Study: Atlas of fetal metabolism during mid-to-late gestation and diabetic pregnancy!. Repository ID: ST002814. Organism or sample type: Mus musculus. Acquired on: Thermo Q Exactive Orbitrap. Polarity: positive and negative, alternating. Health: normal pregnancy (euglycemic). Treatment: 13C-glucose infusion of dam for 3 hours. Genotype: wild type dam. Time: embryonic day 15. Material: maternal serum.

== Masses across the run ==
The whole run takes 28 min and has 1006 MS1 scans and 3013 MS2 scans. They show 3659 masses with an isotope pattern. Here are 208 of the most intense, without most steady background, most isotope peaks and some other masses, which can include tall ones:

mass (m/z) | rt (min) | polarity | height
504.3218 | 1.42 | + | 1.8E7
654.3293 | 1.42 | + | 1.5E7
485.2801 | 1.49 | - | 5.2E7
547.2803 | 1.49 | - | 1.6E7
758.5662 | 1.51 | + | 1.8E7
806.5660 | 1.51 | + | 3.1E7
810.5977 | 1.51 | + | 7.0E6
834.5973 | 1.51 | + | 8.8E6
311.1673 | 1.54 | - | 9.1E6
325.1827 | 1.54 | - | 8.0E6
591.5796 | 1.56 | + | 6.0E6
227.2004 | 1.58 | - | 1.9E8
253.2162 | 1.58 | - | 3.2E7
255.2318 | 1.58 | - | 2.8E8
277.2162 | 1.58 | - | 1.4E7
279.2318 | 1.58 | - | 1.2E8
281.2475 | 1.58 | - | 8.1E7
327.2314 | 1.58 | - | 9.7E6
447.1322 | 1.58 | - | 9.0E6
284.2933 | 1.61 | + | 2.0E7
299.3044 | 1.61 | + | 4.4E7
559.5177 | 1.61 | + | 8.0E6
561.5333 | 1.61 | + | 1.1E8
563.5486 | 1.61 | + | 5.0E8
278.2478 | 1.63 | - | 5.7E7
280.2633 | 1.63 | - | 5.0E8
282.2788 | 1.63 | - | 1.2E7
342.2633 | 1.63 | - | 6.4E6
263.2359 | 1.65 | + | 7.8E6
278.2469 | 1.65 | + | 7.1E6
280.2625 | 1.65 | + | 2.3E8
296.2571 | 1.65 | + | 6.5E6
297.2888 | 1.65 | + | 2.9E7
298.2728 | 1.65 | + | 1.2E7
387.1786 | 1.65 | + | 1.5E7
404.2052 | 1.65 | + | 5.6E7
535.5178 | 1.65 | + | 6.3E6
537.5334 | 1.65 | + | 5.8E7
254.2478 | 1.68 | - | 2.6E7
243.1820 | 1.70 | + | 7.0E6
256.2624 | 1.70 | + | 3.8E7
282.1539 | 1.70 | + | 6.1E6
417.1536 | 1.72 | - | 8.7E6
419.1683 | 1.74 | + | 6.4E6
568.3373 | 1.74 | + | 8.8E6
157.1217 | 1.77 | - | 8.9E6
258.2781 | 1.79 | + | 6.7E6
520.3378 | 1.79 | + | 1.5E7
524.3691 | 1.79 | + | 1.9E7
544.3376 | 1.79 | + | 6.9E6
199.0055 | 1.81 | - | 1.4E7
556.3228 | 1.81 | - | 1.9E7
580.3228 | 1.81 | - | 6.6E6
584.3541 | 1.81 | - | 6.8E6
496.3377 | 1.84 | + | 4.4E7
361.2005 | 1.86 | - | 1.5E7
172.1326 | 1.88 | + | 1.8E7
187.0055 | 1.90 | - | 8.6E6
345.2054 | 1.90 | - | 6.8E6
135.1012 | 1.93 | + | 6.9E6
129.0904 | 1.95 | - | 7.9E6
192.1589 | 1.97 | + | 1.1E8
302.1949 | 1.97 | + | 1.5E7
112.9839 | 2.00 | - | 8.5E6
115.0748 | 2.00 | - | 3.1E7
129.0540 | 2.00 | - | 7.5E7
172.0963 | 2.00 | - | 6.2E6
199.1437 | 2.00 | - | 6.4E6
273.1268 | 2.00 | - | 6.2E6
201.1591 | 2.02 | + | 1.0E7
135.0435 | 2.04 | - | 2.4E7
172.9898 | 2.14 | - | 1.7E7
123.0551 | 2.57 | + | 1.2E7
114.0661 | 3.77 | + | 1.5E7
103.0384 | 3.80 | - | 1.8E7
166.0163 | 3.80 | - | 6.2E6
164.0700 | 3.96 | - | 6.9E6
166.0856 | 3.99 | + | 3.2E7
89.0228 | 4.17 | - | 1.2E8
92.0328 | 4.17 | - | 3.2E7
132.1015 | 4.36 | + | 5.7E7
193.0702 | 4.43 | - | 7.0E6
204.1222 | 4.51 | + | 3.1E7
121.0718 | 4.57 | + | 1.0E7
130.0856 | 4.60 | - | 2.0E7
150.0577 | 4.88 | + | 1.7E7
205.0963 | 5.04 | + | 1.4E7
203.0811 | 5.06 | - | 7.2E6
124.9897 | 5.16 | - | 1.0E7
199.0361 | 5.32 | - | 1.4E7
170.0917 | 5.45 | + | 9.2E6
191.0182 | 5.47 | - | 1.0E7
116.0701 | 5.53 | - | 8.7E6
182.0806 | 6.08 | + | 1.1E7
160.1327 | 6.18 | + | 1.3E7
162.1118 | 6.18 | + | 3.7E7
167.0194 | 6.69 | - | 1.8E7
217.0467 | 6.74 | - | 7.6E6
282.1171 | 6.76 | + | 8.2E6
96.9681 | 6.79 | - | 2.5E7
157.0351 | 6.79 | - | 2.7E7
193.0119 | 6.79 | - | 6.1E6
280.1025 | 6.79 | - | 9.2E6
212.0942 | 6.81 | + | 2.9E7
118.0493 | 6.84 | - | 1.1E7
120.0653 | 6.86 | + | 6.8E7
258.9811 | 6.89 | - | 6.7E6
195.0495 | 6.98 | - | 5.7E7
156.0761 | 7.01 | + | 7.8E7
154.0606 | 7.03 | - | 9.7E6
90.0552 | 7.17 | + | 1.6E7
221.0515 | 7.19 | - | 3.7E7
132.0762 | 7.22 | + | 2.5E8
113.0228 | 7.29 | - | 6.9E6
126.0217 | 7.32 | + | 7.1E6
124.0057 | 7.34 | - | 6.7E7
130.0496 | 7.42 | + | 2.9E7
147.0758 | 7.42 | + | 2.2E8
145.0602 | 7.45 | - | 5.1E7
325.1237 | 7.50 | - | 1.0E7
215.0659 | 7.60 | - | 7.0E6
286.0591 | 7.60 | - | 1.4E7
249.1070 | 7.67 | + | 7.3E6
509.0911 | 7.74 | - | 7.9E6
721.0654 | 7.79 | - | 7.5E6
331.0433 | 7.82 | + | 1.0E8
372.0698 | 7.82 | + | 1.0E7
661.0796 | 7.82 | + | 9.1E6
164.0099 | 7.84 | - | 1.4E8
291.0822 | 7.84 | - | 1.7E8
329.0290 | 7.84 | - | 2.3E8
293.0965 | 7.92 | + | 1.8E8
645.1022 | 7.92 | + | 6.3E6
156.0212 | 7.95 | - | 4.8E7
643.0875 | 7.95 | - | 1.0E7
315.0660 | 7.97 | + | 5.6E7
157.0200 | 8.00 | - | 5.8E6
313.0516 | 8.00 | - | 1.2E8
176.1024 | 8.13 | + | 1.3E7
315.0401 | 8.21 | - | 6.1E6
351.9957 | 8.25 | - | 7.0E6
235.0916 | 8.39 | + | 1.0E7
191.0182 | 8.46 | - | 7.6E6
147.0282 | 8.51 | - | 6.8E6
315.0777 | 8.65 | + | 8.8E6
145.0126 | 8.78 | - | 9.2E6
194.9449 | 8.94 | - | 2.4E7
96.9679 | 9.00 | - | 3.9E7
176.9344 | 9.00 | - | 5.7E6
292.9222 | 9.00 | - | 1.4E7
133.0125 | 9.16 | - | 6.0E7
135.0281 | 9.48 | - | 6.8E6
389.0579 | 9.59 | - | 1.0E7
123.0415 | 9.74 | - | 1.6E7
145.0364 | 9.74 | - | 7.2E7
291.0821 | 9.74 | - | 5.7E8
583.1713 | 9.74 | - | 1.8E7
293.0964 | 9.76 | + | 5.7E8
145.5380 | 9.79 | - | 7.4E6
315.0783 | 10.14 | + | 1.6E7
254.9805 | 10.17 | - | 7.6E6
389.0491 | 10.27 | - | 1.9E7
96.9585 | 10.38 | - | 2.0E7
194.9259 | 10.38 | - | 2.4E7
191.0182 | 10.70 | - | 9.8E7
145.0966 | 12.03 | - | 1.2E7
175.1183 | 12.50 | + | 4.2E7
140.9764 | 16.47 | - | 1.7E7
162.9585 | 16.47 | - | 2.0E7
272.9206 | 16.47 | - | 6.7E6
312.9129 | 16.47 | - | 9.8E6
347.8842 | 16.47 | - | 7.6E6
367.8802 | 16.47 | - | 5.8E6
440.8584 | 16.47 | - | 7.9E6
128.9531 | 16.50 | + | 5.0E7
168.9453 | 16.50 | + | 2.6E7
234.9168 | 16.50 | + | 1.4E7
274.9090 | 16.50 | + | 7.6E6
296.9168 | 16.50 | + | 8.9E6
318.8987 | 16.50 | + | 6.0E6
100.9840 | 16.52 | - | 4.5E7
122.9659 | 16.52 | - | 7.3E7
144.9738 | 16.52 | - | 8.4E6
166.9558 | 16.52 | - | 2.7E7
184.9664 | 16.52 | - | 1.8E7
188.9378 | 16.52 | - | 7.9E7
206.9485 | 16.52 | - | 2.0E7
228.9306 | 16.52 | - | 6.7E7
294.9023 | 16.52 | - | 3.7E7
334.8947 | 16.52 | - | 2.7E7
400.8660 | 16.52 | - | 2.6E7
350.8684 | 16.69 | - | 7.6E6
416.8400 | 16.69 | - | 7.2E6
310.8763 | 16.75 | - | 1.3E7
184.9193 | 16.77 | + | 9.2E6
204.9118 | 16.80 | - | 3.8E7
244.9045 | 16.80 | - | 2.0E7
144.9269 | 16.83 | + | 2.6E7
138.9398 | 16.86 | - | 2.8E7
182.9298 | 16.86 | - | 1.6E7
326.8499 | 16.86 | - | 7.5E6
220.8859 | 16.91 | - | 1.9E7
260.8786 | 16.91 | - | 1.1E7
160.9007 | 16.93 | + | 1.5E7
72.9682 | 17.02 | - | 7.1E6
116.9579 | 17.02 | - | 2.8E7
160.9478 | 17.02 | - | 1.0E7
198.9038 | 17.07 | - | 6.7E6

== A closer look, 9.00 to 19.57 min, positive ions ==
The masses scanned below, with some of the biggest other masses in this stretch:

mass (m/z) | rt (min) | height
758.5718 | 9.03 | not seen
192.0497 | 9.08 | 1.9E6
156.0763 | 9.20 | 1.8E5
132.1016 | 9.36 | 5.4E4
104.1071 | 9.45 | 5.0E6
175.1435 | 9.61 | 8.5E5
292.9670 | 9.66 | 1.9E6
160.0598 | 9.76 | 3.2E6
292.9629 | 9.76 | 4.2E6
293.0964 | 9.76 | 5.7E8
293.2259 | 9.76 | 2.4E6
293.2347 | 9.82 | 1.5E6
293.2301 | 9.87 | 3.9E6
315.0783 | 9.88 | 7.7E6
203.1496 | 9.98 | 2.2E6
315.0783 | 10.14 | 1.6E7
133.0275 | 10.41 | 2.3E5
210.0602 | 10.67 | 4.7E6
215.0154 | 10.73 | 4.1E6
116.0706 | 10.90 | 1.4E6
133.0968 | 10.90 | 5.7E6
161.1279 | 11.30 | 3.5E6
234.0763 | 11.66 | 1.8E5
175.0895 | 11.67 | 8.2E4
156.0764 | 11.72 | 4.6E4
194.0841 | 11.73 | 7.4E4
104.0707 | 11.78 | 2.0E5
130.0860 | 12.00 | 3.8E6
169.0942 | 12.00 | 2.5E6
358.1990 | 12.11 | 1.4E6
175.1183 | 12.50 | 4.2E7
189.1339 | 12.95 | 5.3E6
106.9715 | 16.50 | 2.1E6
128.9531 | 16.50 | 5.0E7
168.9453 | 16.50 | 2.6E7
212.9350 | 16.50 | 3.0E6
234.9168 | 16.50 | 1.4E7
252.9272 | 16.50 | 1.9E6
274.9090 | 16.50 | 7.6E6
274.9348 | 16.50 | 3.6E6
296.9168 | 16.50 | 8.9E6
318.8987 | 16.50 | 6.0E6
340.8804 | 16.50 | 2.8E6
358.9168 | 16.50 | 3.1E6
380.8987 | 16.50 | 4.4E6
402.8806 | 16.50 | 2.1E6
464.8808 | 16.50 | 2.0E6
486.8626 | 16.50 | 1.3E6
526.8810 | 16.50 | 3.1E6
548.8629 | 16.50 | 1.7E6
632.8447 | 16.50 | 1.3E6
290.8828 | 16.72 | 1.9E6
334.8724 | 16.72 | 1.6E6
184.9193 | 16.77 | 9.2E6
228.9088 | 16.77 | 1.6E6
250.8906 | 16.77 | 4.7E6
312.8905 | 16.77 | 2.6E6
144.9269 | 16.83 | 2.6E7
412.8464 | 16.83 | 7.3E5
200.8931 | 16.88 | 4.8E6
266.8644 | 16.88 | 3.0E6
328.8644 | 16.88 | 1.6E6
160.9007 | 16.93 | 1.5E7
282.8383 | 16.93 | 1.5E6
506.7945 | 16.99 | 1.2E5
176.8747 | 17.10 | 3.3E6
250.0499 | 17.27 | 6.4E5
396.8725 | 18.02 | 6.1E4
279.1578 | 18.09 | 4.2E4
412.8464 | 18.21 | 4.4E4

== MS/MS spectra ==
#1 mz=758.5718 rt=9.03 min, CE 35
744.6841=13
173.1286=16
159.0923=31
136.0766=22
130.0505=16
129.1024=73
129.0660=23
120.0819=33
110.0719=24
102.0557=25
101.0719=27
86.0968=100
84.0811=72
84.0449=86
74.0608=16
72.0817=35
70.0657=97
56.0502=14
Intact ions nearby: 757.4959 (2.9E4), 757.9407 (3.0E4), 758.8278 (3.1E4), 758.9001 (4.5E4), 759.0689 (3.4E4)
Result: Small ions: 130.0505 C5H8NO3+, 129.1024 C6H13N2O+, 129.0660 C5H9N2O2+, 102.0557 C4H8NO2+, 86.0968 C5H12N+, 84.0811 C5H10N+, 84.0449 C4H6NO+, 74.0608 C3H8NO+, 70.0657 C4H8N+, 56.0502 C3H6N+. Often a marker: 84.0811 (lysine or pipecolate immonium), 84.0449 (glutamate or glutamine fragment), 70.0657 (proline immonium); isomers are possible. No formula scored well. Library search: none.

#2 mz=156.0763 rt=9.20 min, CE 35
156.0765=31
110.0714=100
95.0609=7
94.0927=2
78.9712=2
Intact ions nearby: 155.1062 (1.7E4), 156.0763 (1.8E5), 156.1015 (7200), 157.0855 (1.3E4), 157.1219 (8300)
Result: Ion C6H10N3O2+, likely [M+H]+ of C6H9N3O2; structure open. (p = 0.77).
Possible structures for C6H9N3O2 [M+H]+ (probability): histidine, NC(Cc1c[nH]cn1)C(=O)O: 38% | 3-(1-Pyrazolyl)-alanine, NC(Cn1cccn1)C(=O)O: 4% | Cc1ncc(N)n1CC(=O)O (in silico): 4% | something else: 54%
Peaks: 95.0609 C5H7N2+ (CH3NO2 lost) | 110.0714 C5H8N3+ (CH2O2 lost) | 156.0765 precursor

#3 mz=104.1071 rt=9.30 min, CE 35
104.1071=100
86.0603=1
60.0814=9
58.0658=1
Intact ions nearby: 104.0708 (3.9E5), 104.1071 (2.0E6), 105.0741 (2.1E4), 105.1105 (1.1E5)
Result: [M]+ of C5H14NO: Choline, C[N+](C)(C)CCO. (p = 0.93). Class: Organonitrogen compounds.
Possible structures for C5H14NO [M]+ (probability): Choline, C[N+](C)(C)CCO: 93% | something else: 7%
Peaks: 58.0658 C3H8N+ dimethyliminium | 60.0814 C3H10N+ protonated trimethylamine | 104.1071 precursor

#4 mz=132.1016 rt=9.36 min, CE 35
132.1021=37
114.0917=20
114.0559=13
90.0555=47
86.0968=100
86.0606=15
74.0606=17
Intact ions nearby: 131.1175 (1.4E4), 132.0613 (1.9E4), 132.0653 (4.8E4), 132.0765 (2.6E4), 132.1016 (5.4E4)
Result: Ion C6H14NO2+, likely [M+H]+ of C6H13NO2; structure open. (p = 0.97). Class: Carboxylic acids and derivatives.
Possible structures for C6H13NO2 [M+H]+ (probability): Leucine, CC(C)CC(N)C(=O)O: 27% | Isoleucine, CCC(C)C(N)C(=O)O: 6% | something else: 67%
Peaks: 74.0606 C3H8NO+ (C3H6O lost) | 86.0606 C4H8NO+ (C2H6O lost) | 86.0968 C5H12N+ (CH2O2 lost) | 90.0555 C3H8NO2+ (C3H6 lost) | 114.0917 C6H12NO+ (H2O lost) | 132.1021 precursor

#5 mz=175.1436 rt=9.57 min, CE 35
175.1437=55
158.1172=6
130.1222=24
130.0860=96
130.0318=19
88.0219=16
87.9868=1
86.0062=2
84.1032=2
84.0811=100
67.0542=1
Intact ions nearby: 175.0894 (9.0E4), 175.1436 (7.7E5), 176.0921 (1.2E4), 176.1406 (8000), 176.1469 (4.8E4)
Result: Ion C8H19N2O2+, likely [M+H]+ of C8H18N2O2; structure open. (p = 0.81). Class: Carboxylic acids and derivatives.
Possible structures for C8H18N2O2 [M+H]+ (probability): N6,N6-Dimethyllysine, CN(C)CCCCC(N)C(=O)O: 38% | 2-amino-6-(ethylamino)hexanoic acid, CCNCCCCC(N)C(=O)O: 5% | something else: 57%
Peaks: 84.0811 C5H10N+ (C3H9NO2 lost) | 130.0860 C6H12NO2+ (C2H7N lost) | 130.1222 C7H16NO+ (CH3NO lost) | 158.1172 C8H16NO2+ (NH3 lost) | 175.1437 precursor

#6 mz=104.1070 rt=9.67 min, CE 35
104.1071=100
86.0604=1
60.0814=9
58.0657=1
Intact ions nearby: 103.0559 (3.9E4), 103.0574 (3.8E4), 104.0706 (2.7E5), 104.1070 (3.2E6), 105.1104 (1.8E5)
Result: [M]+ of C5H14NO: Choline, C[N+](C)(C)CCO. (p = 0.93). Class: Organonitrogen compounds.
Possible structures for C5H14NO [M]+ (probability): Choline, C[N+](C)(C)CCO: 93% | something else: 7%
Peaks: 58.0657 C3H8N+ dimethyliminium | 60.0814 C3H10N+ protonated trimethylamine | 104.1071 precursor

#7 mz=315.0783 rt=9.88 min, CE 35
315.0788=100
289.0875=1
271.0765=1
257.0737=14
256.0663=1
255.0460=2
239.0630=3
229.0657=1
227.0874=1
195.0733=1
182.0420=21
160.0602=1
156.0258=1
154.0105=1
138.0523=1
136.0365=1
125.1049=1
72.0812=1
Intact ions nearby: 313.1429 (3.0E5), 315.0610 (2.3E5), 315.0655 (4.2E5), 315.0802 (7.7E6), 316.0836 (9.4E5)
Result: C10H16N2O8, seen as [M+Na]+. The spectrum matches EDTA, N(CCN(CC(=O)O)CC(=O)O)(CC(=O)O)CC(=O)O (MSI level 2). Belongs to Organic acids and derivatives / Carboxylic acids and derivatives.
Peaks: 72.0812 C4H10N+ | 138.0523 C5H9NNaO2+ | 154.0105 C4H5NNaO4+ | 156.0258 C4H7NNaO4+ | 182.0420 C6H9NNaO4+ | 239.0630 C8H12N2NaO5+ (C2H4O3 lost) | 257.0737 C8H14N2NaO6+ (C2H2O2 lost) | 315.0788 precursor

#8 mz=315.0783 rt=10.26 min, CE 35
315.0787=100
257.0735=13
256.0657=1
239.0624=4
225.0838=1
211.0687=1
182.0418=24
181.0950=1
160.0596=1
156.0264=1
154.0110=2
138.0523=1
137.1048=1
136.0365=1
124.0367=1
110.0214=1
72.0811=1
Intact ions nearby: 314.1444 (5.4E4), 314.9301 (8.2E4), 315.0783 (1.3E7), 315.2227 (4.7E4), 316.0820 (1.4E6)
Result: [M+Na]+ of EDTA (C10H16N2O8); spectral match. O=C(O)CN(CCN(CC(=O)O)CC(=O)O)CC(=O)O. (Carboxylic acids and derivatives).
Peaks: 72.0811 C4H10N+ | 138.0523 C5H9NNaO2+ | 154.0110 C4H5NNaO4+ | 156.0264 C4H7NNaO4+ | 182.0418 C6H9NNaO4+ | 239.0624 C8H12N2NaO5+ (C2H4O3 lost) | 257.0735 C8H14N2NaO6+ (C2H2O2 lost) | 315.0787 precursor

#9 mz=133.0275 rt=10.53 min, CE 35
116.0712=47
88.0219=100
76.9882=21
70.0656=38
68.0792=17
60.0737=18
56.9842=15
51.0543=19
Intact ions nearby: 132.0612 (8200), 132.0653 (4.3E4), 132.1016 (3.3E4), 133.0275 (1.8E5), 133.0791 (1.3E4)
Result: Small ions: 70.0656 C4H8N+. Often a marker: 70.0656 (proline immonium); isomers are possible. No formula scored well. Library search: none.

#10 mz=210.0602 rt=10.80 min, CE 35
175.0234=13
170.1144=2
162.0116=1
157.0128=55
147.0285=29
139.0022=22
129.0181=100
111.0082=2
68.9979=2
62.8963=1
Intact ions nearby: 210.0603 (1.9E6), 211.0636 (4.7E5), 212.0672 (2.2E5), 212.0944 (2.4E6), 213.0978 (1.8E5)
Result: C6H8O7, seen as [M+NH4]+. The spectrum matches Citric acid, O=C(O)CC(O)(CC(=O)O)C(=O)O (MSI level 2). Compound class: Organic acids and derivatives / Carboxylic acids and derivatives.
Peaks: 68.9979 C3HO2+ | 111.0082 C5H3O3+ | 129.0181 C5H5O4+ | 147.0285 C5H7O5+ (CH5NO2 lost) | 157.0128 C6H5O5+ (2 H2O + NH3 lost) | 175.0234 C6H7O6+ (H2O + NH3 lost)

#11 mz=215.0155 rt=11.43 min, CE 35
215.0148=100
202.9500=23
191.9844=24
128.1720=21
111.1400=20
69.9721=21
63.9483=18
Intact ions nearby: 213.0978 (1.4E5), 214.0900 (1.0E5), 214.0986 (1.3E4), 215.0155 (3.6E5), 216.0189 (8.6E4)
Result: This mass peaks at the same time as that of scan 10, and the two masses fit one molecule, C6H8O7, as [M+NH4]+ there and [M+Na]+ here. From this scan alone: Reads as inorganic or metal-containing ion. (p = 0.65)

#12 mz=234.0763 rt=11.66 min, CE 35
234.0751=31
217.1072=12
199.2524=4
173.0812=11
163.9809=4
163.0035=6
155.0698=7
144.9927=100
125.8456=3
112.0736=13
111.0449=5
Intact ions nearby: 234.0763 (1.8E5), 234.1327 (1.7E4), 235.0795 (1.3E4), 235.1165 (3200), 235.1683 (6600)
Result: [M+Na]+ of C7H17NO4S; best candidate, uncertain: C[N+](C)(CCO)CCCS(=O)(=O)[O-]. (p = 0.59). Class: Organic sulfonic acids and derivatives.
Possible structures for C7H17NO4S [M+Na]+ (probability): C[N+](C)(CCO)CCCS(=O)(=O)[O-]: 59% | something else: 41%
Peaks: 111.0449 C6H7O2+ | 112.0736 C4H11NNaO+ | 144.9927 C3H6NaO3S+ (C4H11NO lost) | 163.0035 C3H8NaO4S+ (C4H9N lost) | 234.0751 precursor

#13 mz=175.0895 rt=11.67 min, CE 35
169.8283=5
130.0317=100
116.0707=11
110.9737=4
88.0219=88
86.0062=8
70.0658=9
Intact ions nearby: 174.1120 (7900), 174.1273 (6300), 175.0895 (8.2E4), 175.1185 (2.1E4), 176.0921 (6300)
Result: Tentative composition C7H15N2OS+. (p = 0.56).
Possible structures for C7H14N2OS [M+H]+ (probability): N,N-dimethylmorpholine-4-carbothioamide, CN(C)C(=S)N1CCOCC1: 22% | something else: 78%
Peaks: 70.0658 C4H8N+ | 86.0062 C3H4NS+ (C4H11NO lost) | 88.0219 C3H6NS+ (C4H9NO lost) | 130.0317 C5H8NOS+ (C2H7N lost)

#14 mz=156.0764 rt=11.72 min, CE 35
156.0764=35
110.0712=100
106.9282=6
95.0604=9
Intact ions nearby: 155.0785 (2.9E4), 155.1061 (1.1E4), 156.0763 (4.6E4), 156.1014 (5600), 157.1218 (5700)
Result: Ion C6H10N3O2+, likely [M+H]+ of C6H9N3O2; structure open. (p = 0.77).
Possible structures for C6H9N3O2 [M+H]+ (probability): histidine, NC(Cc1c[nH]cn1)C(=O)O: 38% | 3-Imidazolyl-alanine, NC(Cc1ncc[nH]1)C(=O)O: 8% | Cc1ncc(N)n1CC(=O)O (in silico): 4% | something else: 50%
Peaks: 95.0604 C5H7N2+ (CH3NO2 lost) | 110.0712 C5H8N3+ (CH2O2 lost) | 156.0764 precursor

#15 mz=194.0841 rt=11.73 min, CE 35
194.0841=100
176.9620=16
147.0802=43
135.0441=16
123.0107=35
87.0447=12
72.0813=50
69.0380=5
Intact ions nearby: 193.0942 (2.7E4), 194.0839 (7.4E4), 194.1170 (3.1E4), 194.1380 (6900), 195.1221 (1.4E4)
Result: Tentative composition C7H16NO3S+. (p = 0.77).
Peaks: 72.0813 C4H10N+ | 87.0447 C4H7O2+ | 123.0107 C3H7O3S+ (C4H9N lost) | 194.0841 precursor

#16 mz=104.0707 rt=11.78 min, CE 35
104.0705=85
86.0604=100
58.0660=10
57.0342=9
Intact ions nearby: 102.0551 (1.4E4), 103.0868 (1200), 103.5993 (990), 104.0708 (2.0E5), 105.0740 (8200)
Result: [M+H]+ of C4H9NO2; best candidate, uncertain: 3-aminoisobutanoic acid, CC(CN)C(=O)O. (p = 0.62).
Possible structures for C4H9NO2 [M+H]+ (probability): 3-aminoisobutanoic acid, CC(CN)C(=O)O: 62% | something else: 38%
Peaks: 57.0342 C3H5O+ (CH5NO lost) | 58.0660 C3H8N+ (CH2O2 lost) | 86.0604 C4H8NO+ (H2O lost) | 104.0705 precursor

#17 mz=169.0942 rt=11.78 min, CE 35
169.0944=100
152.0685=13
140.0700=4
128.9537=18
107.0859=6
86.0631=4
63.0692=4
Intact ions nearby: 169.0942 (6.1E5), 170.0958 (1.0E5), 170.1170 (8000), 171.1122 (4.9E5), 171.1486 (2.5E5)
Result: Tentative composition C6H14N2NaO2+. A better scan would help confirm this.

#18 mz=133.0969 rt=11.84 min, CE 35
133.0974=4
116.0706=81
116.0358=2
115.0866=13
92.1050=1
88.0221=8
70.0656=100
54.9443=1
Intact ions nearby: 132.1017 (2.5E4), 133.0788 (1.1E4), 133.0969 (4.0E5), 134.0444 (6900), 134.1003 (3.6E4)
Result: [M+H]+ of C5H12N2O2, probably Ornithine, NCCCC(N)C(=O)O. (p = 0.83). Class: Carboxylic acids and derivatives.
Possible structures for C5H12N2O2 [M+H]+ (probability): Ornithine, NCCCC(N)C(=O)O: 83% | something else: 17%
Peaks: 70.0656 C4H8N+ (CH5NO2 lost) | 115.0866 C5H11N2O+ (H2O lost) | 116.0706 C5H10NO2+ (NH3 lost) | 133.0974 precursor

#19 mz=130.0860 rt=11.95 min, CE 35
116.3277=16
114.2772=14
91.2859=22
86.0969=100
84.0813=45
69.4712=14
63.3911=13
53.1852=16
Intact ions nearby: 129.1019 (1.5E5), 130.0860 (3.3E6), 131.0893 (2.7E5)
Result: Composition C6H12NO2+; not identified further. Possibly formed in the source. (p = 1.00).
Peaks: 84.0813 C5H10N+ (CH2O2 lost) | 86.0969 C5H12N+ (CO2 lost)

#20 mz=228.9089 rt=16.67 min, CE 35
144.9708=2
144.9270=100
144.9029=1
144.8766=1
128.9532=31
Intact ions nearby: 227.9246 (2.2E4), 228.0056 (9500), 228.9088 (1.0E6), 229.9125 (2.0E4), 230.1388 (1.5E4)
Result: Reads as inorganic or metal-containing ion. (p = 0.65)

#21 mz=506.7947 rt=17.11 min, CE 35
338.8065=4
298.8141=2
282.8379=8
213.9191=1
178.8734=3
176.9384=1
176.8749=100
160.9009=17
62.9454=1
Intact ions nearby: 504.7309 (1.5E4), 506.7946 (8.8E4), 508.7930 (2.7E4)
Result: Reads as inorganic or metal-containing ion. (p = 0.80)

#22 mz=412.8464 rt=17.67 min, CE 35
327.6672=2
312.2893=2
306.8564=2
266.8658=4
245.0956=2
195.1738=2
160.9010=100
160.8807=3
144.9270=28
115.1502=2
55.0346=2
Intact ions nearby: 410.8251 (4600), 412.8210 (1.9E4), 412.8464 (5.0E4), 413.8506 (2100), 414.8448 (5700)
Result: Reads as inorganic or metal-containing ion. (p = 0.80)

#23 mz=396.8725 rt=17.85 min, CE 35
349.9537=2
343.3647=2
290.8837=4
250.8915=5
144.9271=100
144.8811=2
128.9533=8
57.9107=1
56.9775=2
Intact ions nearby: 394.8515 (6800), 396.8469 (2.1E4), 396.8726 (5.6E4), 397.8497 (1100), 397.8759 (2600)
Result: Reads as inorganic or metal-containing ion. (p = 0.80)

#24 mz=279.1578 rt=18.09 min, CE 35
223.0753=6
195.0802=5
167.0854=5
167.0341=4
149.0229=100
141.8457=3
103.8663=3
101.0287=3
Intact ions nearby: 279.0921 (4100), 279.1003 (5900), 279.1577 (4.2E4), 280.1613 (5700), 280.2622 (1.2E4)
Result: Ion C16H23O4+, likely [M+H]+ of C16H22O4; structure open. (p = 0.82). Class: Benzene and substituted derivatives.
Possible structures for C16H22O4 [M+H]+ (probability): Diisobutyl phthalate, CC(C)COC(=O)c1ccccc1C(=O)OCC(C)C: 29% | Dibutyl phthalate, CCCCOC(=O)c1ccccc1C(=O)OCCCC: 6% | Octyl hydrogen phthalate, CCCCCCCCOC(=O)c1ccccc1C(=O)O: 3% | something else: 62%
Peaks: 149.0229 C8H5O3+ | 167.0854 C13H11+ | 195.0802 C14H11O+

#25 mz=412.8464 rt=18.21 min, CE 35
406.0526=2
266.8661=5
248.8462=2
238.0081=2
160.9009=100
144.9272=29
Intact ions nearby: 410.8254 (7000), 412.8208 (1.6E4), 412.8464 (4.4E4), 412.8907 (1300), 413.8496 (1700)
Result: Reads as inorganic or metal-containing ion. (p = 0.80)

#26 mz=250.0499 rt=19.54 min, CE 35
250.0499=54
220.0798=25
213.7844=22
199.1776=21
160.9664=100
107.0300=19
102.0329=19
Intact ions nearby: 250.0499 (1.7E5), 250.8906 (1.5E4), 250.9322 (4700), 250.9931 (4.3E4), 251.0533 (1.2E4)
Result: Composition C7H17KNO4S+; not identified further. This ion alone may not settle the call.

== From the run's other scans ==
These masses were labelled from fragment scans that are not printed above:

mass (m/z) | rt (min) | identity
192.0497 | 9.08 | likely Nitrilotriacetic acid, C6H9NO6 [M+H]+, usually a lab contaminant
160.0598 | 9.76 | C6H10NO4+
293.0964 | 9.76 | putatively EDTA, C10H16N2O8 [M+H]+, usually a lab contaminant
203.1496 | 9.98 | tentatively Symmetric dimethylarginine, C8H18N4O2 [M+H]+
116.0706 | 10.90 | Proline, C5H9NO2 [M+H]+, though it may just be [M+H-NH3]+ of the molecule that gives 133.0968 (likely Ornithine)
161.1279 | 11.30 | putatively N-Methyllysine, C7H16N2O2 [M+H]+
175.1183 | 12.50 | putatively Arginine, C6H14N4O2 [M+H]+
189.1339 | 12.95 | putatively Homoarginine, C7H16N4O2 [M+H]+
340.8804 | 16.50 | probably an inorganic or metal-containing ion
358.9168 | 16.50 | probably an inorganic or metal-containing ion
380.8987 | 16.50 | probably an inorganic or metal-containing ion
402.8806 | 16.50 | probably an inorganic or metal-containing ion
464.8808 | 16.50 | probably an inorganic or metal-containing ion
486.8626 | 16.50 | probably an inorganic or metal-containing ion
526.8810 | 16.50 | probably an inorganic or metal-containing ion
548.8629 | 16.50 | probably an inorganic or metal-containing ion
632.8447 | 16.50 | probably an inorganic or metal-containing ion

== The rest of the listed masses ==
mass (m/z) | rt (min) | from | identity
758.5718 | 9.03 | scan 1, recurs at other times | not assigned (perhaps background, or a peak's tail)
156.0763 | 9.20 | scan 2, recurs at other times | probably C6H9N3O2 [M+H]+ (perhaps background, or a peak's tail)
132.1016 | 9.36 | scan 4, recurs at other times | probably C6H13NO2 [M+H]+ (perhaps background, or a peak's tail)
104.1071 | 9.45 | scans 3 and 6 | Choline, C5H14NO [M]+
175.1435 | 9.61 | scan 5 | probably C8H18N2O2 [M+H]+
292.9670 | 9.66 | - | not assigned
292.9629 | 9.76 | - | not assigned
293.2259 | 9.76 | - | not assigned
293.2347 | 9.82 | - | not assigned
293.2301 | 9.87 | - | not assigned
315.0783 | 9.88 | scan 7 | putatively EDTA, C10H16N2O8 [M+Na]+, usually a lab contaminant
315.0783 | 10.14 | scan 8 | putatively EDTA, C10H16N2O8 [M+Na]+, usually a lab contaminant
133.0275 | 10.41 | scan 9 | not assigned
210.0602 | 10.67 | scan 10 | putatively Citric acid, C6H8O7 [M+NH4]+
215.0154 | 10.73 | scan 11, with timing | probably [M+Na]+ of the molecule that gives 210.0602 (putatively Citric acid)
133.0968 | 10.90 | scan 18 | likely Ornithine, C5H12N2O2 [M+H]+
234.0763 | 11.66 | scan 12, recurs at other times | tentatively C[N+](C)(CCO)CCCS(=O)(=O)[O-], C7H17NO4S [M+Na]+, usually a lab contaminant (perhaps background, or a peak's tail)
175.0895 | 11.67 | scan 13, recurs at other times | tentatively C7H15N2OS+ (perhaps background, or a peak's tail)
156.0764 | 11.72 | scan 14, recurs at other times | probably C6H9N3O2 [M+H]+ (perhaps background, or a peak's tail)
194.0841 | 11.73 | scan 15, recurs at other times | tentatively C7H16NO3S+ (perhaps background, or a peak's tail)
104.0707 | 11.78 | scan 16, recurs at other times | tentatively 3-aminoisobutanoic acid, C4H9NO2 [M+H]+ (perhaps background, or a peak's tail)
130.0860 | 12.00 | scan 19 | C6H12NO2+
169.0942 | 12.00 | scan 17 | tentatively C6H14N2NaO2+
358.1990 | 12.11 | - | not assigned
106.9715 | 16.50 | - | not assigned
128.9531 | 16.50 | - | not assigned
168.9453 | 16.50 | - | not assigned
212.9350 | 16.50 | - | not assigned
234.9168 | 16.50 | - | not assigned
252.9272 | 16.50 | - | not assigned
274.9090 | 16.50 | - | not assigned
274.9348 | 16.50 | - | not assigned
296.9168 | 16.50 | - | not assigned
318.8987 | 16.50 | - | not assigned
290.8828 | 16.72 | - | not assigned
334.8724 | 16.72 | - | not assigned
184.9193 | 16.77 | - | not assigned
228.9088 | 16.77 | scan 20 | probably an inorganic or metal-containing ion
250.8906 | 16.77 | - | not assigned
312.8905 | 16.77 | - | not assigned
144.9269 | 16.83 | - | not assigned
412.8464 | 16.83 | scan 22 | probably an inorganic or metal-containing ion
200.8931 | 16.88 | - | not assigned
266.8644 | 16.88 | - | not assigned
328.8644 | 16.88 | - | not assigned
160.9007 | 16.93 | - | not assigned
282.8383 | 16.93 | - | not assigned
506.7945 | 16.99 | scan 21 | probably an inorganic or metal-containing ion
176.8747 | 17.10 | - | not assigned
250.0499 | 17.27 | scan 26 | probably C7H17KNO4S+
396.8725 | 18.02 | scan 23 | probably an inorganic or metal-containing ion
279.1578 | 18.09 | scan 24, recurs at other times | probably C16H22O4 [M+H]+ (perhaps background, or a peak's tail)
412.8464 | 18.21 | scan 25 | probably an inorganic or metal-containing ion

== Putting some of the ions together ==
- At 10.67 min, 2 masses probably come from one molecule, putatively Citric acid (C6H8O7): 210.0602 [M+NH4]+ and 215.0154 [M+Na]+.